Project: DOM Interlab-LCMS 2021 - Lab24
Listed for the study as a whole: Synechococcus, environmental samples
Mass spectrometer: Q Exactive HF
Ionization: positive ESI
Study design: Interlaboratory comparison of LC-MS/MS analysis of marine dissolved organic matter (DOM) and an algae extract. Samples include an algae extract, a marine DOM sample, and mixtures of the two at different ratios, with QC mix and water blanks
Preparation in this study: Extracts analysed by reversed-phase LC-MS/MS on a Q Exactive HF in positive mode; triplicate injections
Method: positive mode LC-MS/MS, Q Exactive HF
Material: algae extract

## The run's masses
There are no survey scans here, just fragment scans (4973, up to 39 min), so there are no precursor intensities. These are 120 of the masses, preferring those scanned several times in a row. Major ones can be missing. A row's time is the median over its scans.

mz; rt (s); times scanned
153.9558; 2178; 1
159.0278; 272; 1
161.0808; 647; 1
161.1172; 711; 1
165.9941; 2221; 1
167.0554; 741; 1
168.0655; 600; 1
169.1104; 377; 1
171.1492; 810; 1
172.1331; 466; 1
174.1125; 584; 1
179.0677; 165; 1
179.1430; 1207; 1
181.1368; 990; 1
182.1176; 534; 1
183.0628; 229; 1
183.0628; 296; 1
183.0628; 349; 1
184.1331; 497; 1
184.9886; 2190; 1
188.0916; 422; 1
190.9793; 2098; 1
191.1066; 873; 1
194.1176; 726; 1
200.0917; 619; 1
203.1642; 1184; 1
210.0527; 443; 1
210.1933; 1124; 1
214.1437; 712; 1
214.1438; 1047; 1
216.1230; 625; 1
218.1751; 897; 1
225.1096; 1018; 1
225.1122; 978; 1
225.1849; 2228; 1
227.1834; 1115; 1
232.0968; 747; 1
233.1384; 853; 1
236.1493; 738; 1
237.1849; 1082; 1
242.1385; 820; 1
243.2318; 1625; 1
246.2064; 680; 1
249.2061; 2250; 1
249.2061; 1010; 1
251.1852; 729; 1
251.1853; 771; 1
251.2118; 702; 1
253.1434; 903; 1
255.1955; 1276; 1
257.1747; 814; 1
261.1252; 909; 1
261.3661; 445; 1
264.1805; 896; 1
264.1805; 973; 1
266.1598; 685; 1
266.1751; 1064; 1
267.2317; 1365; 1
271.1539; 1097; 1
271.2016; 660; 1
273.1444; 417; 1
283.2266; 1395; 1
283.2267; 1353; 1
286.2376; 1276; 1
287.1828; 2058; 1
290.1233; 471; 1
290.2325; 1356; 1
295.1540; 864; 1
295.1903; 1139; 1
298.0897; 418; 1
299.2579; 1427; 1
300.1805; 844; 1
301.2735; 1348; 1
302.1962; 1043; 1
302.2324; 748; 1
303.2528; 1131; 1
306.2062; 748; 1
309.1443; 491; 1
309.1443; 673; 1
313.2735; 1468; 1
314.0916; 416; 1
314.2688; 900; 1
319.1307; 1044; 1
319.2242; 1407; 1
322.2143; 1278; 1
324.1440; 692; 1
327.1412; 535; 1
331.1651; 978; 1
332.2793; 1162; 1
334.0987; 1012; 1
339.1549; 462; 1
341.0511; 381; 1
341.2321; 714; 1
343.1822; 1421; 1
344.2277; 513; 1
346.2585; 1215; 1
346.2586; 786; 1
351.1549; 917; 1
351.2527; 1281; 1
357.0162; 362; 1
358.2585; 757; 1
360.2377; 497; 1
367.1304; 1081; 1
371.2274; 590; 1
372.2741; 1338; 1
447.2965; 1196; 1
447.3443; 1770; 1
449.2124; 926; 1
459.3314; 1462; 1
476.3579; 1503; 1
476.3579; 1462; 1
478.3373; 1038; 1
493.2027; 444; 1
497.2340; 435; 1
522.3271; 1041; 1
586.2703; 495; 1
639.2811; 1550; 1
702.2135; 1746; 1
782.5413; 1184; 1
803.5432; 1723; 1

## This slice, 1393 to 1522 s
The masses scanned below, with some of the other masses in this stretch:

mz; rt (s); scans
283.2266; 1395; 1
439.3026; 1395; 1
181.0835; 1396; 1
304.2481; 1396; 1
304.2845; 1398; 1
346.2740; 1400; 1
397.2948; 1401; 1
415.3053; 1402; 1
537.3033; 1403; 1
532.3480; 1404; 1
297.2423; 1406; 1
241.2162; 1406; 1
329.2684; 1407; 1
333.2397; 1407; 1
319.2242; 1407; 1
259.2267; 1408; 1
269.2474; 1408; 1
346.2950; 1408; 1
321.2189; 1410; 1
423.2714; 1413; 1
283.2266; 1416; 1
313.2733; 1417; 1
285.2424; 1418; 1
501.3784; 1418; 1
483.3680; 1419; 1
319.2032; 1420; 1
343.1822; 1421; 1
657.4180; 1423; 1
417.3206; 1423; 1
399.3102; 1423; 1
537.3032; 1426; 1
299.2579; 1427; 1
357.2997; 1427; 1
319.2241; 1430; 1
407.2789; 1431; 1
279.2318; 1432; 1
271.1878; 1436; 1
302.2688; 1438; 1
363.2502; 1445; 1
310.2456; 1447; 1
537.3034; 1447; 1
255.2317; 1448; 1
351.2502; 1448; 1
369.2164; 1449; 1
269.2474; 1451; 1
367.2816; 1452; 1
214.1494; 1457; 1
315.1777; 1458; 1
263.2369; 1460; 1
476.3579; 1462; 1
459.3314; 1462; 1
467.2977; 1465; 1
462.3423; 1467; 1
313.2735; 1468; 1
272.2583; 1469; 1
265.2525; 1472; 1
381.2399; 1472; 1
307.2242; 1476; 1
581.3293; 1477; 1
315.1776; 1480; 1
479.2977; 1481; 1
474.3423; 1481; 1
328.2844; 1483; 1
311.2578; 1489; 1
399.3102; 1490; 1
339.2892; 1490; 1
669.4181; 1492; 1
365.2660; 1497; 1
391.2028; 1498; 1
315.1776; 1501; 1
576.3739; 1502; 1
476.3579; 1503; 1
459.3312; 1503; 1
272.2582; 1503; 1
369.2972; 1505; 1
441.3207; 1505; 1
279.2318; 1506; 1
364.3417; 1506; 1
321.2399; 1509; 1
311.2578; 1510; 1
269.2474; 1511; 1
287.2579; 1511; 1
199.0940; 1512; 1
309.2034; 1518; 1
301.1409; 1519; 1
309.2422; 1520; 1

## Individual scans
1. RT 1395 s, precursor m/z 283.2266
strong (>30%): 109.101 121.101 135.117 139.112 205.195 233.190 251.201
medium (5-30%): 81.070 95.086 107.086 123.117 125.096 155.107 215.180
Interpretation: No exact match. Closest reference: FA 15:1 methyl ester ([M+H]+ 255.2319), shifted by +27.9949 (+CO). So [M+H]+ of C17H30O3. The link is tentative.
Peak assignments: 251.201 C16H27O2+ (CH4O lost) | 233.190 C16H25O+ | 205.195 C15H25+ (C2H6O3 lost) | 155.107 C9H15O2+ (C8H16O lost) | 139.112 C9H15O+ (C8H16O2 lost) | 135.117 C10H15+ (C7H16O3 lost) | 125.096 C8H13O+ (C9H18O2 lost) | 123.117 C9H15+ (C8H16O3 lost) | 109.101 C8H13+ (C9H18O3 lost) | 107.086 C8H11+ (C9H20O3 lost) | 95.086 C7H11+ (C10H20O3 lost) | 81.070 C6H9+

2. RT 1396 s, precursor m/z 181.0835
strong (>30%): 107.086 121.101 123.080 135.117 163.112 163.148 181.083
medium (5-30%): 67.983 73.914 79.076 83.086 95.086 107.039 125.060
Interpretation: Best ion formula, uncertain: C8H14NaO3+. This spectrum alone may not be enough to confirm it.

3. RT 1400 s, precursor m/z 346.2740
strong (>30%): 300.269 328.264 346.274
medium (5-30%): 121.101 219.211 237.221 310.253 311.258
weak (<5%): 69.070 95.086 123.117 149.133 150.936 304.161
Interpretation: The ion is C22H36NO2+.
Peak assignments: 346.274 C22H36NO2+ precursor | 328.264 C22H34NO+ (H2O lost) | 310.253 C22H32N+ (2 H2O lost) | 300.269 C21H34N+ (CH2O2 lost) | 237.221 C16H29O+ (C6H7NO lost) | 219.211 C16H27+ (C6H9NO2 lost) | 149.133 C11H17+ (C11H19NO2 lost) | 123.117 C9H15+ | 95.086 C7H11+ | 69.070 C5H9+

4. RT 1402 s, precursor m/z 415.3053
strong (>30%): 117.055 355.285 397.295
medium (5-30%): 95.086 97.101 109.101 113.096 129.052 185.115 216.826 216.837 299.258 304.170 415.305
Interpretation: Ion C23H43O6+, likely [M+H]+ of C23H42O6; structure open.
Peak assignments: 415.305 C23H43O6+ precursor | 397.295 C23H41O5+ (H2O lost) | 355.285 C21H39O4+ (C2H4O2 lost) | 299.258 C18H35O3+ (C5H8O3 lost) | 117.055 C5H9O3+ | 113.096 C7H13O+ | 109.101 C8H13+ | 97.101 C7H13+ | 95.086 C7H11+

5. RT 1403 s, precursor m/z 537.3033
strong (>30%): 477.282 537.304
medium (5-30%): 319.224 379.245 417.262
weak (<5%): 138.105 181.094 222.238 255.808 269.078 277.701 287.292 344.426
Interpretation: Ion C27H46NaO9+, likely [M+Na]+ of C27H46O9; structure open.
Peak assignments: 537.304 C27H46NaO9+ precursor | 477.282 C25H42NaO7+ (C2H4O2 lost) | 417.262 C23H38NaO5+ (C4H8O4 lost) | 379.245 C20H36NaO5+ (C7H10O4 lost) | 319.224 C18H32NaO3+

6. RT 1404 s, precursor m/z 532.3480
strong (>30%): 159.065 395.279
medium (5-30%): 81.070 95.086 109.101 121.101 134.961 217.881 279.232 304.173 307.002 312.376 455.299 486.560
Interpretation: Comes out with scan 5, and the two masses fit one molecule, C27H46O9, as [M+Na]+ there and [M+NH4]+ here. So this ion is probably C27H50NO9+.
Peak assignments: 395.279 C23H39O5+ (C4H11NO4 lost) | 279.232 C18H31O2+ | 159.065 C7H11O4+ | 109.101 C8H13+ | 95.086 C7H11+ | 81.070 C6H9+

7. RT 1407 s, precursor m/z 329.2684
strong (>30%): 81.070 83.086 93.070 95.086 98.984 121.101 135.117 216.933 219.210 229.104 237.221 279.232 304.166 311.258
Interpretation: Ion C19H37O4+, likely [M+H]+ of C19H36O4; structure open. Class: Glycerolipids.
Peak assignments: 311.258 C19H35O3+ (H2O lost) | 279.232 C18H31O2+ | 237.221 C16H29O+ (C3H8O3 lost) | 219.210 C16H27+ | 135.117 C10H15+ | 95.086 C7H11+ | 93.070 C7H9+ | 83.086 C6H11+ | 81.070 C6H9+

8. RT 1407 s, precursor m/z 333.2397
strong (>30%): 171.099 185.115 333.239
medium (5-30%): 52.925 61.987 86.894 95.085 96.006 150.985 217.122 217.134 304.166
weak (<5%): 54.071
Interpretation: Best ion formula, uncertain: C19H34NaO3+. Another ion of the same compound would help confirm this.
Peak assignments: 333.239 C19H34NaO3+ precursor | 185.115 C8H18NaO3+ (C11H16 lost) | 171.099 C7H16NaO3+ (C12H18 lost) | 95.085 C7H11+

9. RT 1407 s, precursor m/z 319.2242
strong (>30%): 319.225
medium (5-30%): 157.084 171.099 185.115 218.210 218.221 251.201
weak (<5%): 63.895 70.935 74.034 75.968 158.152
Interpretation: The ion is C18H32NaO3+. Another ion of the same compound would help confirm this.
Peak assignments: 319.225 C18H32NaO3+ precursor | 251.201 C16H27O2+ (C2H5NaO lost) | 185.115 C8H18NaO3+ (C10H14 lost) | 171.099 C7H16NaO3+ (C11H16 lost) | 157.084 C6H14NaO3+ (C12H18 lost)

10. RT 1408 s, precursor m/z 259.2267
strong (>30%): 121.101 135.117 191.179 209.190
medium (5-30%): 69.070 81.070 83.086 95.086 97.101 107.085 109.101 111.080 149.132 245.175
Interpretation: Ion C15H31O3+, likely [M+H]+ of C15H30O3; structure open.
Peak assignments: 209.190 C14H25O+ | 191.179 C14H23+ | 135.117 C10H15+ | 111.080 C7H11O+ | 109.101 C8H13+ | 107.085 C8H11+ | 97.101 C7H13+ (C8H18O3 lost) | 95.086 C7H11+ | 83.086 C6H11+ (C9H20O3 lost) | 81.070 C6H9+ | 69.070 C5H9+ (C10H22O3 lost)

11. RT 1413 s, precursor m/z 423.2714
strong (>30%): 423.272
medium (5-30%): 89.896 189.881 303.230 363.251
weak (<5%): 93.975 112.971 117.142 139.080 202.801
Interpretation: Ion C22H40NaO6+, likely [M+Na]+ of C22H40O6; structure open.
Peak assignments: 423.272 C22H40NaO6+ precursor | 363.251 C20H36NaO4+ (C2H4O2 lost) | 303.230 C18H32NaO2+ (C4H8O4 lost)

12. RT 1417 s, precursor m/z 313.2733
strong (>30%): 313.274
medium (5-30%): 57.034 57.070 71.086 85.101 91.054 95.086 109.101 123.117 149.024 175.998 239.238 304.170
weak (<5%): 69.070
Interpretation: The ion is C19H37O3+.
Peak assignments: 313.274 C19H37O3+ precursor | 239.238 C16H31O+ (C3H6O2 lost) | 123.117 C9H15+ (C10H22O3 lost) | 109.101 C8H13+ | 95.086 C7H11+ | 91.054 C7H7+ | 85.101 C6H13+ | 71.086 C5H11+ | 69.070 C5H9+ | 57.070 C4H9+ | 57.034 C3H5O+

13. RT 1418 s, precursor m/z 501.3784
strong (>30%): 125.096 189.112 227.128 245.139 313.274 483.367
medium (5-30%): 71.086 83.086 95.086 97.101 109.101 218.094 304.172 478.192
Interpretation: Best ion formula, uncertain: C28H53O7+.
Peak assignments: 483.367 C28H51O6+ (H2O lost) | 313.274 C19H37O3+ (C9H16O4 lost) | 245.139 C12H21O5+ | 227.128 C12H19O4+ | 218.094 C13H14O3+• | 189.112 C9H17O4+ | 125.096 C8H13O+ | 109.101 C8H13+ | 97.101 C7H13+ | 95.086 C7H11+ | 83.086 C6H11+ | 71.086 C5H11+

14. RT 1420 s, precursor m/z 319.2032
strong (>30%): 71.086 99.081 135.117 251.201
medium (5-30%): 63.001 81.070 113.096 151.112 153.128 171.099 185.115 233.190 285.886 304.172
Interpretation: Small ions: 153.128 C10H17O+, 151.112 C10H15O+, 135.117 C10H15+, 113.096 C7H13O+, 99.081 C6H11O+, 81.070 C6H9+, 71.086 C5H11+. Candidate ion formulas, none certain: C16H32O4P+, score 0.40. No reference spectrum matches.

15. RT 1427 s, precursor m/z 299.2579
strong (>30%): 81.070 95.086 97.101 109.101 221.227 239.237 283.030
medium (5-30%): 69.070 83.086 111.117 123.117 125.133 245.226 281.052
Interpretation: Ion C18H35O3+, likely [M+H]+ of C18H34O3; structure open.
Peak assignments: 245.226 C18H29+ (3 H2O lost) | 239.237 C16H31O+ (C2H4O2 lost) | 221.227 C16H29+ (C2H6O3 lost) | 125.133 C9H17+ (C9H18O3 lost) | 123.117 C9H15+ (C9H20O3 lost) | 111.117 C8H15+ (C10H20O3 lost) | 109.101 C8H13+ (C10H22O3 lost) | 97.101 C7H13+ | 95.086 C7H11+ | 83.086 C6H11+ | 81.070 C6H9+ | 69.070 C5H9+

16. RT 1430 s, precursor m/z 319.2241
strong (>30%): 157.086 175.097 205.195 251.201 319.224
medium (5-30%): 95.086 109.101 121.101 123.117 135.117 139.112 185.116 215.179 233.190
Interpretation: The ion is C18H32NaO3+. Class: Fatty Acyls. Another ion of the same compound would help confirm this.
Peak assignments: 319.224 C18H32NaO3+ precursor | 251.201 C16H27O2+ (C2H5NaO lost) | 233.190 C16H25O+ | 215.179 C16H23+ | 205.195 C15H25+ (C3H7NaO3 lost) | 185.116 C8H18NaO3+ (C10H14 lost) | 157.086 C8H13O3+ (C10H19Na lost) | 139.112 C9H15O+ (C9H17NaO2 lost) | 135.117 C10H15+ (C8H17NaO3 lost) | 123.117 C9H15+ (C9H17NaO3 lost) | 109.101 C8H13+ | 95.086 C7H11+

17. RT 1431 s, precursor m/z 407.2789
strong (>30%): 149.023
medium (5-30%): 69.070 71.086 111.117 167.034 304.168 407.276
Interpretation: The ion is C24H39O5+.
Peak assignments: 407.276 C24H39O5+ precursor | 167.034 C8H7O4+ | 149.023 C8H5O3+ | 111.117 C8H15+ | 71.086 C5H11+ | 69.070 C5H9+

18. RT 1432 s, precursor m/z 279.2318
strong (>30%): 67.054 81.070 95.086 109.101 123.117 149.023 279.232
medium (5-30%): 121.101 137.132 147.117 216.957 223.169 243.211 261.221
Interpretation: The ion is C18H31O2+.
Peak assignments: 279.232 C18H31O2+ precursor | 261.221 C18H29O+ (H2O lost) | 243.211 C18H27+ (2 H2O lost) | 223.169 C14H23O2+ (C4H8 lost) | 147.117 C11H15+ (C7H16O2 lost) | 137.132 C10H17+ (C8H14O2 lost) | 123.117 C9H15+ (C9H16O2 lost) | 109.101 C8H13+ (C10H18O2 lost) | 95.086 C7H11+ (C11H20O2 lost) | 81.070 C6H9+ (C12H22O2 lost) | 67.054 C5H7+

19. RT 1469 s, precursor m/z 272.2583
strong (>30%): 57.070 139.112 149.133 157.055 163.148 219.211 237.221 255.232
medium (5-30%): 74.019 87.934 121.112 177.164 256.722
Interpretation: Ion C16H34NO2+, likely [M+NH4]+ of C16H30O2; structure open.
Peak assignments: 255.232 C16H31O2+ (NH3 lost) | 237.221 C16H29O+ (H2O + NH3 lost) | 219.211 C16H27+ (2 H2O + NH3 lost) | 177.164 C13H21+ | 149.133 C11H17+ | 139.112 C9H15O+ | 57.070 C4H9+

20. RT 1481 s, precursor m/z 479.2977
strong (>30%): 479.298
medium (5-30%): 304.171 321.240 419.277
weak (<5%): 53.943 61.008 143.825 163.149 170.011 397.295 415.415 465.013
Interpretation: Ion C25H44NaO7+, likely [M+Na]+ of C25H44O7; structure open.
Peak assignments: 479.298 C25H44NaO7+ precursor | 419.277 C23H40NaO5+ (C2H4O2 lost) | 397.295 C23H41O5+ (C2H3NaO2 lost) | 321.240 C18H34NaO3+ (C7H10O4 lost) | 163.149 C12H19+

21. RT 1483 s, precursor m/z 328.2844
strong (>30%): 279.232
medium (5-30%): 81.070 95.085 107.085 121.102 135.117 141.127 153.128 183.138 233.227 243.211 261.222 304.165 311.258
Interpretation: Ion C19H38NO3+, likely [M+NH4]+ of C19H34O3; structure open.
Peak assignments: 311.258 C19H35O3+ (NH3 lost) | 279.232 C18H31O2+ | 261.222 C18H29O+ | 243.211 C18H27+ | 233.227 C17H29+ | 183.138 C11H19O2+ (C8H19NO lost) | 153.128 C10H17O+ (C9H21NO2 lost) | 141.127 C9H17O+ (C10H21NO2 lost) | 135.117 C10H15+ | 107.085 C8H11+ | 95.085 C7H11+ | 81.070 C6H9+

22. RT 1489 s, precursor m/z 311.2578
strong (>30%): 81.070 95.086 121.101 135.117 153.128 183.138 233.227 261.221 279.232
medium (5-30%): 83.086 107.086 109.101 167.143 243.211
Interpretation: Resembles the [M+H-H2O]+ spectrum of 8-hydroxy-8-(3-octyloxiran-2-yl)octanoic acid (CCCCCCCCC1OC1C(O)CCCCCCC(=O)O, m/z 297.2424); the precursor differs by +CH2. Ion formula C19H35O3+. Treat the relationship as a lead only.
Peak assignments: 279.232 C18H31O2+ (CH4O lost) | 261.221 C18H29O+ | 243.211 C18H27+ | 233.227 C17H29+ (C2H6O3 lost) | 183.138 C11H19O2+ (C8H16O lost) | 135.117 C10H15+ (C9H20O3 lost) | 109.101 C8H13+ | 107.086 C8H11+ | 95.086 C7H11+ | 83.086 C6H11+ | 81.070 C6H9+

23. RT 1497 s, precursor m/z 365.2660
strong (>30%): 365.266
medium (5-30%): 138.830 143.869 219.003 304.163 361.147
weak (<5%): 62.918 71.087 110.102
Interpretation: Best ion formula, uncertain: C20H38NaO4+. Another ion of the same compound would help confirm this.

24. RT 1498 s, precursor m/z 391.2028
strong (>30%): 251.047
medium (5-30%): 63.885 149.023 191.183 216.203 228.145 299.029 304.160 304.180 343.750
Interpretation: Tentatively Isodecyl diphenyl phosphate, CC(C)CCCCCCCOP(=O)(Oc1ccccc1)Oc1ccccc1 (C22H31O4P, [M+H]+).
Peak assignments: 251.047 C12H12O4P+ (C10H20 lost)

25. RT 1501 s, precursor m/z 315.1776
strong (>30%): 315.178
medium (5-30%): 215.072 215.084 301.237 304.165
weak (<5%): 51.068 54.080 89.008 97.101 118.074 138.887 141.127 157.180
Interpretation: Small ions: 141.127 C9H17O+, 97.101 C7H13+. No confident formula. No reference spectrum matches.

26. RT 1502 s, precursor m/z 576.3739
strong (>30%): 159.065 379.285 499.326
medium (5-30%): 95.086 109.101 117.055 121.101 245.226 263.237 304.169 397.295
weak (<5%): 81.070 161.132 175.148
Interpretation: [M+NH4]+ of C29H50O10; a weak lead is 2,3-diacetyloxypropyl 9,10-diacetyloxyoctadecanoate, CCCCCCCCC(OC(C)=O)C(CCCCCCCC(=O)OCC(COC(C)=O)OC(C)=O)OC(C)=O or something close to it.
Peak assignments: 499.326 C27H47O8+ (C2H7NO2 lost) | 397.295 C23H41O5+ (C6H13NO5 lost) | 379.285 C23H39O4+ (C6H15NO6 lost) | 304.169 C21H22NO+ | 263.237 C18H31O+ | 245.226 C18H29+ | 175.148 C13H19+ | 161.132 C12H17+ | 159.065 C7H11O4+ | 117.055 C5H9O3+ | 109.101 C8H13+ | 95.086 C7H11+ | 81.070 C6H9+
Ranked candidates for C29H50O10 [M+NH4]+: 2,3-diacetyloxypropyl 9,10-diacetyloxyoctadecanoate, CCCCCCCCC(OC(C)=O)C(CCCCCCCC(=O)OCC(COC(C)=O)OC(C)=O)OC(C)=O 30% | 1,3-diacetyloxypropan-2-yl 9,10-diacetyloxyoctadecanoate, CCCCCCCCC(OC(C)=O)C(CCCCCCCC(=O)OC(COC(C)=O)COC(C)=O)OC(C)=O 6% | none of these 64%

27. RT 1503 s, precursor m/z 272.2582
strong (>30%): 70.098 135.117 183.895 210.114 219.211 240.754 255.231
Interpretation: The ion is C16H34NO2+.

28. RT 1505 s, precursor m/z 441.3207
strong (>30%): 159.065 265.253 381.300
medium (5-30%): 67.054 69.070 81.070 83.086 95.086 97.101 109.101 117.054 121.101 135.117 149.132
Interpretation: Ion C25H45O6+, likely [M+H]+ of C25H44O6; structure open.
Peak assignments: 381.300 C23H41O4+ (C2H4O2 lost) | 265.253 C18H33O+ (C7H12O5 lost) | 159.065 C7H11O4+ | 149.132 C11H17+ | 135.117 C10H15+ | 117.054 C5H9O3+ | 109.101 C8H13+ | 97.101 C7H13+ | 95.086 C7H11+ | 83.086 C6H11+ | 81.070 C6H9+ | 69.070 C5H9+ | 67.054 C5H7+

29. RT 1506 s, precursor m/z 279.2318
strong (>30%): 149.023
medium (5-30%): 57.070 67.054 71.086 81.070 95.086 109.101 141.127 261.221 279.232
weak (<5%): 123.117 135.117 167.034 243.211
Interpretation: The ion is C18H31O2+. Some main peaks are unassigned, so the spectrum may be mixed.

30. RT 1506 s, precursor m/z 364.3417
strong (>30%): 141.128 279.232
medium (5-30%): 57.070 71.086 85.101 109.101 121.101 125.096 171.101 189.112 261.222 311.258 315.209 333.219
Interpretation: Best ion formula, uncertain: C20H46NO4+. This spectrum alone may not be enough to confirm it. Some main peaks are unassigned, so the spectrum may be mixed.

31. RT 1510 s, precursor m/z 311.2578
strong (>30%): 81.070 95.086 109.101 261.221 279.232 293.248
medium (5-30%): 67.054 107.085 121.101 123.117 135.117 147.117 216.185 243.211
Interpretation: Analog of FA 18:2;O; mass difference +14.0157, +CH2. Ion C19H35O3+, neutral C19H34O3. Probably one more CH2 (methylated form or homolog); the site is not known. The link is tentative.
Peak assignments: 293.248 C19H33O2+ (H2O lost) | 279.232 C18H31O2+ (CH4O lost) | 261.221 C18H29O+ | 243.211 C18H27+ | 147.117 C11H15+ | 135.117 C10H15+ (C9H20O3 lost) | 123.117 C9H15+ (C10H20O3 lost) | 109.101 C8H13+ | 107.085 C8H11+ | 95.086 C7H11+ | 81.070 C6H9+

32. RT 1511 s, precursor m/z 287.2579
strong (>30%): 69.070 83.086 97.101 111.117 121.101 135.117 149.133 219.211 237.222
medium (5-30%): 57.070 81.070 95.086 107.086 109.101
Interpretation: Ion C17H35O3+, likely [M+H]+ of C17H34O3; structure open. Class: Fatty Acyls.
Peak assignments: 237.222 C16H29O+ | 219.211 C16H27+ | 149.133 C11H17+ | 135.117 C10H15+ | 111.117 C8H15+ (C9H20O3 lost) | 109.101 C8H13+ | 107.086 C8H11+ | 97.101 C7H13+ (C10H22O3 lost) | 95.086 C7H11+ | 83.086 C6H11+ | 81.070 C6H9+ | 69.070 C5H9+ | 57.070 C4H9+
Ranked candidates for C17H34O3 [M+H]+: methyl 7-hydroxyhexadecanoate, CCCCCCCCCC(O)CCCCCC(=O)OC 9% | methyl 10-hydroxyhexadecanoate, CCCCCCC(O)CCCCCCCCC(=O)OC 6% | methyl 9-hydroxyhexadecanoate, CCCCCCCC(O)CCCCCCCC(=O)OC 4% | none of these 81%

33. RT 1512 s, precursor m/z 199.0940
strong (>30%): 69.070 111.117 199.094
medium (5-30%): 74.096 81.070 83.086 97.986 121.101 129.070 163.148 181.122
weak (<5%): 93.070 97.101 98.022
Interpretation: Best ion formula, uncertain: C8H16NaO4+.
Peak assignments: 199.094 C8H16NaO4+ precursor | 97.101 C7H13+ (CH3NaO4 lost) | 93.070 C7H9+ | 83.086 C6H11+ (C2H5NaO4 lost) | 81.070 C6H9+ | 69.070 C5H9+ (C3H7NaO4 lost)

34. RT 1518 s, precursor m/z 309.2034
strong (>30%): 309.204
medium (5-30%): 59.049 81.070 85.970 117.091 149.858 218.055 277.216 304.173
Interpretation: The ion is C16H30NaO4+. Another ion of the same compound would help confirm this.

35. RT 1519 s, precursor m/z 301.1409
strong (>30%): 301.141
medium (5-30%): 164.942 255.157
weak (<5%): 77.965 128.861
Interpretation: Best ion formula, uncertain: C16H22NaO4+.

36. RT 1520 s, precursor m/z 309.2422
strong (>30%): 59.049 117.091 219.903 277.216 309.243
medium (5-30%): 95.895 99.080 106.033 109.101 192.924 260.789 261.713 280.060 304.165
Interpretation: Best ion formula, uncertain: C19H33O3+.
Peak assignments: 309.243 C19H33O3+ precursor | 277.216 C18H29O2+ (CH4O lost) | 117.091 C6H13O2+ (C13H20O lost) | 109.101 C8H13+ | 99.080 C6H11O+ | 59.049 C3H7O+

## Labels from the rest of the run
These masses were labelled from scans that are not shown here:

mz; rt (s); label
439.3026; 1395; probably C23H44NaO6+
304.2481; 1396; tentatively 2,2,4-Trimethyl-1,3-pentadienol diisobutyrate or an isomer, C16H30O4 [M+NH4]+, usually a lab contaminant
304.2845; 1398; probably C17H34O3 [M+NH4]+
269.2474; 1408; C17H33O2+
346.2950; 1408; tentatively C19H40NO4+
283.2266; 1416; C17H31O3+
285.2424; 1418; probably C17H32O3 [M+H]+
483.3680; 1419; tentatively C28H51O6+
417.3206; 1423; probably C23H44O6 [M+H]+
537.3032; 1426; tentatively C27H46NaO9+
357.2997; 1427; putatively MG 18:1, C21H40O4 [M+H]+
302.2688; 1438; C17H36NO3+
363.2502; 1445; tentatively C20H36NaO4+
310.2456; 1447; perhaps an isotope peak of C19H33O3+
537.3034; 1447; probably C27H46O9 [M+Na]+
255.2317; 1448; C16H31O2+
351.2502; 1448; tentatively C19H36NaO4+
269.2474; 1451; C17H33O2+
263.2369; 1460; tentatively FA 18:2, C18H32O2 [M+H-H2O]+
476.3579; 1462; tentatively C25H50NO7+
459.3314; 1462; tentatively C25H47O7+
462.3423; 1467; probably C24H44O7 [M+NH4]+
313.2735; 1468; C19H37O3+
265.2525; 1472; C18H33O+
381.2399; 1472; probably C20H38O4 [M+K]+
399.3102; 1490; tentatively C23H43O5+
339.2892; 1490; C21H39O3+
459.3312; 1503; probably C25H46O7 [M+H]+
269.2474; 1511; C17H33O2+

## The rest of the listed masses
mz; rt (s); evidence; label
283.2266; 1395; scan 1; probably C17H30O3 [M+H]+
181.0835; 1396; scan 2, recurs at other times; tentatively C8H14NaO3+ (perhaps background, or a peak's tail)
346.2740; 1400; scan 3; C22H36NO2+
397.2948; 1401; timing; probably [M+H-H2O]+ of the molecule that gives 415.3053 (C23H42O6)
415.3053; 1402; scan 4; probably C23H42O6 [M+H]+
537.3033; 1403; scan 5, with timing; probably [M+Na]+ of the molecule that gives 532.3480 (C27H46O9)
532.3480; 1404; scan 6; probably C27H46O9 [M+NH4]+
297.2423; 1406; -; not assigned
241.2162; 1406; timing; probably [M+H-H2O]+ of the molecule that gives 259.2267 (C15H30O3)
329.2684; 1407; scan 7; probably C19H36O4 [M+H]+
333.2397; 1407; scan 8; tentatively C19H34NaO3+
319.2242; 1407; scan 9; probably C18H32NaO3+
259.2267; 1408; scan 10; probably C15H30O3 [M+H]+
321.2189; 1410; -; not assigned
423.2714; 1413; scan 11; probably C22H40O6 [M+Na]+
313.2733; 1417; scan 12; C19H37O3+
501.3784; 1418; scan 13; tentatively C28H53O7+
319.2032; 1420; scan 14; not assigned
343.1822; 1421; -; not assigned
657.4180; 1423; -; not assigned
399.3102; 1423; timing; probably [M+H-H2O]+ of the molecule that gives 417.3206 (C23H44O6)
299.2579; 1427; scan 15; probably C18H34O3 [M+H]+
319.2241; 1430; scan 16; probably C18H32NaO3+
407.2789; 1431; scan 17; C24H39O5+
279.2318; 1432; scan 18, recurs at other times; C18H31O2+ (perhaps background, or a peak's tail)
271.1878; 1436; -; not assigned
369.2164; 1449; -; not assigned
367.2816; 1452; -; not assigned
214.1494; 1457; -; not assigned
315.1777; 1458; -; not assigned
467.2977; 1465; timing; probably [M+Na]+ of the molecule that gives 462.3423 (C24H44O7)
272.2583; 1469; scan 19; probably C16H30O2 [M+NH4]+
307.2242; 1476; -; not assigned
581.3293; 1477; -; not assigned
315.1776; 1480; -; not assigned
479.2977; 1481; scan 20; probably C25H44O7 [M+Na]+
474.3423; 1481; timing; probably [M+NH4]+ of the molecule that gives 479.2977 (C25H44O7)
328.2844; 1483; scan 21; probably C19H34O3 [M+NH4]+
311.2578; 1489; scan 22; C19H35O3+
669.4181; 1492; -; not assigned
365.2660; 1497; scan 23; tentatively C20H38NaO4+
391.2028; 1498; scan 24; tentatively Isodecyl diphenyl phosphate, C22H31O4P [M+H]+, usually a lab contaminant
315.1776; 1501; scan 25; not assigned
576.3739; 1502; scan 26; tentatively 2,3-diacetyloxypropyl 9,10-diacetyloxyoctadecanoate or an isomer, C29H50O10 [M+NH4]+
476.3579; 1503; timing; probably [M+NH4]+ of the molecule that gives 459.3312 (C25H46O7)
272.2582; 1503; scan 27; probably C16H34NO2+
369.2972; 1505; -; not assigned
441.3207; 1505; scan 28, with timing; probably [M+H-H2O]+ of the molecule that gives 459.3312 (C25H46O7)
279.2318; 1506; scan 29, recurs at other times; probably C18H31O2+ (the spectrum may be mixed) (perhaps background, or a peak's tail)
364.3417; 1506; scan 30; tentatively C20H46NO4+ (the spectrum may be mixed)
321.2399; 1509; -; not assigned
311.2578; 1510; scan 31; C19H35O3+
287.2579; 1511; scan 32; probably C17H34O3 [M+H]+
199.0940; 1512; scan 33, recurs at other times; tentatively C8H16NaO4+ (perhaps background, or a peak's tail)
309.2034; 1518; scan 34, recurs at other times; probably C16H30NaO4+ (perhaps background, or a peak's tail)
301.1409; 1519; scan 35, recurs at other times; tentatively C16H22NaO4+ (perhaps background, or a peak's tail)
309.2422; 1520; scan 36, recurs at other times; tentatively C19H33O3+ (perhaps background, or a peak's tail)

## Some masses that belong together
- At 1402 s, 2 masses probably come from one molecule, C23H42O6: 415.3053 [M+H]+ and 397.2948 [M+H-H2O]+.
- At 1404 s, 2 masses probably come from one molecule, C27H46O9: 532.3480 [M+NH4]+ and 537.3033 [M+Na]+.
- At 1408 s, 2 masses probably come from one molecule, C15H30O3: 259.2267 [M+H]+ and 241.2162 [M+H-H2O]+.
- At 1423 s, 2 masses probably come from one molecule, C23H44O6: 417.3206 [M+H]+ and 399.3102 [M+H-H2O]+.
- At 1467 s, 2 masses probably come from one molecule, C24H44O7: 462.3423 [M+NH4]+ and 467.2977 [M+Na]+.
- At 1481 s, 2 masses probably come from one molecule, C25H44O7: 479.2977 [M+Na]+ and 474.3423 [M+NH4]+.
- At 1503 s, 3 masses probably come from one molecule, C25H46O7: 459.3312 [M+H]+, 476.3579 [M+NH4]+ and 441.3207 [M+H-H2O]+.